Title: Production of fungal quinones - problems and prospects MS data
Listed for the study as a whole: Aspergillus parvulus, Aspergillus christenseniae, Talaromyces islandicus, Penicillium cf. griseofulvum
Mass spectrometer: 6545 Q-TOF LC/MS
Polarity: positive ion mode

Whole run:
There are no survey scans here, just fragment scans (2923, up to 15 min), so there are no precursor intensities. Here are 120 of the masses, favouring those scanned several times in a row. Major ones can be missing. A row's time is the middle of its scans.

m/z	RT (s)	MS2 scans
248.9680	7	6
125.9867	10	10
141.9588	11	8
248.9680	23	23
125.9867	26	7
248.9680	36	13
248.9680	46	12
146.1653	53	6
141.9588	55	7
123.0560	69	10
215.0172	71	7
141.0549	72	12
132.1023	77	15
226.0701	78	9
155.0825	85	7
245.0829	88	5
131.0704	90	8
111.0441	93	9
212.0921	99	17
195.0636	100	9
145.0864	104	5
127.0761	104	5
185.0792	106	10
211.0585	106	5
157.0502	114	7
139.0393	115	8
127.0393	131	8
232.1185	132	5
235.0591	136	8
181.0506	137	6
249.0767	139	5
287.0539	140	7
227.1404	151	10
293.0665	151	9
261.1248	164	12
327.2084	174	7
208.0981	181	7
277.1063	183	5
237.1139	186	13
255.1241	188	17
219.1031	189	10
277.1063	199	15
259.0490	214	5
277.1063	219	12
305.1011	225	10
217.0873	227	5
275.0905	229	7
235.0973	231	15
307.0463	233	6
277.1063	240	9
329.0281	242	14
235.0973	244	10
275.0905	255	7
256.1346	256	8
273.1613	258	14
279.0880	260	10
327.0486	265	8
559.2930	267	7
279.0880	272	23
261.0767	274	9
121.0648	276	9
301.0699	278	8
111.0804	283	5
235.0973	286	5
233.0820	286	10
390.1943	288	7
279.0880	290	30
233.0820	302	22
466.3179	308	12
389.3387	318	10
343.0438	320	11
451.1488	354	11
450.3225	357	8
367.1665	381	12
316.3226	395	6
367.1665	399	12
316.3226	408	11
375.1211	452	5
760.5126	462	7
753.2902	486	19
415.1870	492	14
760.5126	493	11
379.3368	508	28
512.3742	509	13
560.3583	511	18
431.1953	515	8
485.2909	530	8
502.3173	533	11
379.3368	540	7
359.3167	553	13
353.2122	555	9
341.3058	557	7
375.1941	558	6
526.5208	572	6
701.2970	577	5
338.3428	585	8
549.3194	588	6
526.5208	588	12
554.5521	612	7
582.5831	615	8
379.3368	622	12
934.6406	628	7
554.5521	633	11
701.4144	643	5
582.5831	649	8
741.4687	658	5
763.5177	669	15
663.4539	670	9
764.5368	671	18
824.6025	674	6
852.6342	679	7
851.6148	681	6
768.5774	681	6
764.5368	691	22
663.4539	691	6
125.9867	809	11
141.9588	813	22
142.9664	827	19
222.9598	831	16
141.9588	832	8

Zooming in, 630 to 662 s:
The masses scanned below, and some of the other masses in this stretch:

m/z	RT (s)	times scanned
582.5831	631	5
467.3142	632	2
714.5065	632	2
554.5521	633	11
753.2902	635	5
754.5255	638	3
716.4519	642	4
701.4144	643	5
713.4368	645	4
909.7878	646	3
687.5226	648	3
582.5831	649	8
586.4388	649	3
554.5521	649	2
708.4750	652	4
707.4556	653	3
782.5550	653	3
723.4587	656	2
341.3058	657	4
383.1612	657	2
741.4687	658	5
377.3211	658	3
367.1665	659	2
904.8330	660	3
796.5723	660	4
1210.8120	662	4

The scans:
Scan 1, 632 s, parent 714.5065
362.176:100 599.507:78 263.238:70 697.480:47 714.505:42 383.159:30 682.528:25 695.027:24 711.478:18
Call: Ion formula probably C39H73NO8P+.
Fragment ions:
714.505 C39H73NO8P+ precursor
697.480 C39H70O8P+ (NH3 lost)
383.159 C19H28O6P+

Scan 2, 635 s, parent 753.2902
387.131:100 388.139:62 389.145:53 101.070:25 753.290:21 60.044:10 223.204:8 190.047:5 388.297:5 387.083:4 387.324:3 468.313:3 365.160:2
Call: Small ions: 101.070 C4H9N2O+, 60.044 C2H6NO+.

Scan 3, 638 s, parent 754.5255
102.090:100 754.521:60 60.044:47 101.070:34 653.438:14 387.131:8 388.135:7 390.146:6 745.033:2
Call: Small ions: 101.070 C4H9N2O+, 60.044 C2H6NO+.

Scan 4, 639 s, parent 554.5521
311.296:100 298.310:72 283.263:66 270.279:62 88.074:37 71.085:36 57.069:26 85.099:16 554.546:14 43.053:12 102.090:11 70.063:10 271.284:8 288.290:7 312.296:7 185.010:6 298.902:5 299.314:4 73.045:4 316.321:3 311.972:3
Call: The ion is C35H72NO3+.
Fragment ions:
554.546 C35H72NO3+ precursor
298.310 C19H40NO+
288.290 C17H38NO2+
283.263 C18H35O2+
270.279 C17H36NO+
71.085 C5H11+
57.069 C4H9+

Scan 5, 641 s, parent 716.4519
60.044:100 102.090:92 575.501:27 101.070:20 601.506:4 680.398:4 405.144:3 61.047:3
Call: Small ions: 101.070 C4H9N2O+, 60.044 C2H6NO+.

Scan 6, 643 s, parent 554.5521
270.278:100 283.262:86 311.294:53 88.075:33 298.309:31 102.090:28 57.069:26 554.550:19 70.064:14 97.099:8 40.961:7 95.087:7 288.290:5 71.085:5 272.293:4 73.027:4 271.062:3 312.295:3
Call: The ion is C35H72NO3+.
Fragment ions:
554.550 C35H72NO3+ precursor
311.294 C20H39O2+
298.309 C19H40NO+
288.290 C17H38NO2+
283.262 C18H35O2+
272.293 C17H38NO+
270.278 C17H36NO+
73.027 C3H5O2+
71.085 C5H11+
57.069 C4H9+

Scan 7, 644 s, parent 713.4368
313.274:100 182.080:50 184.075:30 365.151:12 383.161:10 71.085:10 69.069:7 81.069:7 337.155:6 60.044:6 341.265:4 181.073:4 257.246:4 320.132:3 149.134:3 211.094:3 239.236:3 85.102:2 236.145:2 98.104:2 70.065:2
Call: Small ions: 71.085 C5H11+, 69.069 C5H9+, 60.044 C2H6NO+.

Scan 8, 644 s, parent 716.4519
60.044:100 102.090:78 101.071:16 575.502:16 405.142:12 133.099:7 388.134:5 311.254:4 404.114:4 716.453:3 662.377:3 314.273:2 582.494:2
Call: Small ions: 101.071 C4H9N2O+, 60.044 C2H6NO+.

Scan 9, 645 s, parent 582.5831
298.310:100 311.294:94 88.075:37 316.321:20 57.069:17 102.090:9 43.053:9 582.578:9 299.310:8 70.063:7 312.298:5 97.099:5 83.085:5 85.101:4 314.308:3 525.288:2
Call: The ion is C37H76NO3+.
Fragment ions:
582.578 C37H76NO3+ precursor
316.321 C19H42NO2+
311.294 C20H39O2+
298.310 C19H40NO+
85.101 C6H13+
83.085 C6H11+
57.069 C4H9+
43.053 C3H7+

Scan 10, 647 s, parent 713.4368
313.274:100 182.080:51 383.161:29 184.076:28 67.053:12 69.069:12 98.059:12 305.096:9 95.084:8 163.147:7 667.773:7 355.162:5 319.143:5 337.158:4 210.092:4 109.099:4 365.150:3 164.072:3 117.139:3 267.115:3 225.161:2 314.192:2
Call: Small ions: 163.147 C12H19+, 69.069 C5H9+.

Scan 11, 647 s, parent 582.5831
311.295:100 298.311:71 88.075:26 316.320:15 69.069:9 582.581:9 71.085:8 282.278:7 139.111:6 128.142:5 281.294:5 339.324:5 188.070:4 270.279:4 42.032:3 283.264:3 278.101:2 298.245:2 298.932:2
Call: The ion is C37H76NO3+.
Fragment ions:
582.581 C37H76NO3+ precursor
339.324 C22H43O2+
316.320 C19H42NO2+
311.295 C20H39O2+
298.311 C19H40NO+
282.278 C18H36NO+
139.111 C9H15O+
128.142 C8H18N+
88.075 C4H10NO+
71.085 C5H11+
69.069 C5H9+

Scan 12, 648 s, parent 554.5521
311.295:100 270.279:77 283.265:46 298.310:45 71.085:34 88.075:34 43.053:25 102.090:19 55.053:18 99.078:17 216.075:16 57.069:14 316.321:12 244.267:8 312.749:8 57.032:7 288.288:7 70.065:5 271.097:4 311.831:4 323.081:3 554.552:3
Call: The ion is C35H72NO3+.
Fragment ions:
554.552 C35H72NO3+ precursor
316.321 C19H42NO2+
311.295 C20H39O2+
298.310 C19H40NO+
288.288 C17H38NO2+
270.279 C17H36NO+
71.085 C5H11+
57.069 C4H9+
57.032 C3H5O+
55.053 C4H7+
43.053 C3H7+

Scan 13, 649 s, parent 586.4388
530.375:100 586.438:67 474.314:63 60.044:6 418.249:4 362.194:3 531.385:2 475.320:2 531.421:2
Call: Likely formula C36H60NO3P ([M+H]+, ion C36H61NO3P+). Class: Benzene and substituted derivatives. This scan alone may not settle the call.
Chance of each structure for C36H60NO3P [M+H]+:
CCCCN(CCCC)P(=O)(Oc1ccc(C(C)(C)C)cc1C(C)(C)C)Oc1ccc(C(C)(C)C)cc1C(C)(C)C (in silico) (9%)
CC(C)(C)c1cc(C(C)(C)C)c(OP(N)(=O)Oc2c(C(C)(C)C)cc(C(C)(C)C)cc2C(C)(C)C)c(C(C)(C)C)c1 (in silico) (3%)
something else (88%)
Fragment ions:
586.438 C36H61NO3P+ precursor
530.375 C32H53NO3P+ (C4H8 lost)
474.314 C28H45NO3P+

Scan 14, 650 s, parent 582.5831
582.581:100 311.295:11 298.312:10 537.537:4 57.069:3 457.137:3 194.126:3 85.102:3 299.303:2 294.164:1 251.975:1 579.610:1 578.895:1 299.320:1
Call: Ion formula probably C37H76NO3+.

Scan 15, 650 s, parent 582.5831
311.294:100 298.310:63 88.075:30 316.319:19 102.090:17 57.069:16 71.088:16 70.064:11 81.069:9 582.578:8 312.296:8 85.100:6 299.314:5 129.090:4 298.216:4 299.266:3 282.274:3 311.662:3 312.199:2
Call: The ion is C37H76NO3+.
Fragment ions:
582.578 C37H76NO3+ precursor
316.319 C19H42NO2+
311.294 C20H39O2+
298.310 C19H40NO+
129.090 C7H13O2+
85.100 C6H13+
81.069 C6H9+
57.069 C4H9+

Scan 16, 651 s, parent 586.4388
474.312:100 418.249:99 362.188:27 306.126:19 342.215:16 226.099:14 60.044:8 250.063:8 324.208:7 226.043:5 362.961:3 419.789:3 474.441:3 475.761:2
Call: Likely formula C36H60NO3P ([M+H]+, ion C36H61NO3P+). Class: Benzene and substituted derivatives.
Chance of each structure for C36H60NO3P [M+H]+:
CCCCN(CCCC)P(=O)(Oc1ccc(C(C)(C)C)cc1C(C)(C)C)Oc1ccc(C(C)(C)C)cc1C(C)(C)C (in silico) (11%)
CC(C)(C)c1cc(C(C)(C)C)c(OP(N)(=O)Oc2c(C(C)(C)C)cc(C(C)(C)C)cc2C(C)(C)C)c(C(C)(C)C)c1 (in silico) (3%)
something else (86%)
Fragment ions:
474.312 C28H45NO3P+
418.249 C24H37NO3P+
362.188 C20H29NO3P+

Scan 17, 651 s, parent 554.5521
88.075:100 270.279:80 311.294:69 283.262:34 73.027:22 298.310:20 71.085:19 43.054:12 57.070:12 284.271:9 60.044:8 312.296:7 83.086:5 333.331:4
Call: The ion is C35H72NO3+.
Fragment ions:
311.294 C20H39O2+
298.310 C19H40NO+
283.262 C18H35O2+
270.279 C17H36NO+
83.086 C6H11+
73.027 C3H5O2+
71.085 C5H11+
57.070 C4H9+
43.054 C3H7+

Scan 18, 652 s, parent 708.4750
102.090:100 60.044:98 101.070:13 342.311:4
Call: Small ions: 101.070 C4H9N2O+, 60.044 C2H6NO+.

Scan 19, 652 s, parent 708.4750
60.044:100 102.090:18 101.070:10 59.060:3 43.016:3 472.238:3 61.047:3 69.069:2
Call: Small ions: 101.070 C4H9N2O+, 60.044 C2H6NO+.

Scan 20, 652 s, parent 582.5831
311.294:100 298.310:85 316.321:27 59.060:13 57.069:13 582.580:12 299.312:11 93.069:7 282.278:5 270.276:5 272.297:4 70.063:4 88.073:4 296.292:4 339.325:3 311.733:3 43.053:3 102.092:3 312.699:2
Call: The ion is C37H76NO3+.
Fragment ions:
582.580 C37H76NO3+ precursor
316.321 C19H42NO2+
311.294 C20H39O2+
298.310 C19H40NO+
282.278 C18H36NO+
93.069 C7H9+
57.069 C4H9+

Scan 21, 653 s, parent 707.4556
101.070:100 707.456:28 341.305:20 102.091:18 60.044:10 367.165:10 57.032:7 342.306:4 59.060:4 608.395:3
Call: Small ions: 101.070 C4H9N2O+, 60.044 C2H6NO+, 57.032 C3H5O+.

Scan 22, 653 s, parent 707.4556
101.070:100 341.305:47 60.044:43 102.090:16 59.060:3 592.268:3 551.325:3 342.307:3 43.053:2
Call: Small ions: 101.070 C4H9N2O+, 60.044 C2H6NO+.

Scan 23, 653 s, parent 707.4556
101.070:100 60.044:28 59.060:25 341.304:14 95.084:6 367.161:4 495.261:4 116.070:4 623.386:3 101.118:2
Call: Small ions: 101.070 C4H9N2O+, 60.044 C2H6NO+, 59.060 C2H7N2+.

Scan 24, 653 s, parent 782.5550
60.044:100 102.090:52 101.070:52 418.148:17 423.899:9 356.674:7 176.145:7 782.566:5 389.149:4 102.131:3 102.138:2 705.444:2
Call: Small ions: 101.070 C4H9N2O+, 60.044 C2H6NO+.

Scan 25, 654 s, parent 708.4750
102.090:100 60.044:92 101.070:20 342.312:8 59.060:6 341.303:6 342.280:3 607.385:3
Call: Small ions: 101.070 C4H9N2O+, 60.044 C2H6NO+, 59.060 C2H7N2+.

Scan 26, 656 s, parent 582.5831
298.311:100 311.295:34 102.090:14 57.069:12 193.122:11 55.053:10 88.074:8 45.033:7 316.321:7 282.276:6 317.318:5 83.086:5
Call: Likely formula C37H75NO3 ([M+H]+, ion C37H76NO3+). Class: Fatty Acyls.
Chance of each structure for C37H75NO3 [M+H]+:
CCCCCCCCCCCCCCCCCC(=O)OCCN(CCO)CCCCCCCCCCCCCCC (in silico) (13%)
something else (87%)
Fragment ions:
317.318 C23H41+
316.321 C19H42NO2+
311.295 C20H39O2+
298.311 C19H40NO+
102.090 C5H12NO+
88.074 C4H10NO+
83.086 C6H11+
57.069 C4H9+
55.053 C4H7+
45.033 C2H5O+

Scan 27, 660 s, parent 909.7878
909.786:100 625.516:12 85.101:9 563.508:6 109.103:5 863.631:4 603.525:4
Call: Ion formula probably C57H106NaO6+.
Fragment ions:
909.786 C57H106NaO6+ precursor
625.516 C39H70NaO4+
85.101 C6H13+

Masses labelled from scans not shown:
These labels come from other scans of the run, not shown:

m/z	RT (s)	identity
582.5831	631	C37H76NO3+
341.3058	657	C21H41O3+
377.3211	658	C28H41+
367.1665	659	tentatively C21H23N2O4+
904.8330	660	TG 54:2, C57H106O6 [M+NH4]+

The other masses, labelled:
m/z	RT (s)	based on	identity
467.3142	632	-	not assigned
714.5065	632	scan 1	tentatively C39H73NO8P+
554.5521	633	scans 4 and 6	C35H72NO3+
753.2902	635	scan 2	not assigned
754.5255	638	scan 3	not assigned
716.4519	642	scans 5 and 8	not assigned
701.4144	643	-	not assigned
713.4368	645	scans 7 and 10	not assigned
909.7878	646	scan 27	tentatively C57H106NaO6+
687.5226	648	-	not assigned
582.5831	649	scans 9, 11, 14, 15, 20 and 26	probably C37H75NO3 [M+H]+
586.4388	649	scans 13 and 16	probably C36H60NO3P [M+H]+
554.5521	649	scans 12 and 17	C35H72NO3+
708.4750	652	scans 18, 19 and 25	not assigned
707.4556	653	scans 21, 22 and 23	not assigned
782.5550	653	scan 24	not assigned
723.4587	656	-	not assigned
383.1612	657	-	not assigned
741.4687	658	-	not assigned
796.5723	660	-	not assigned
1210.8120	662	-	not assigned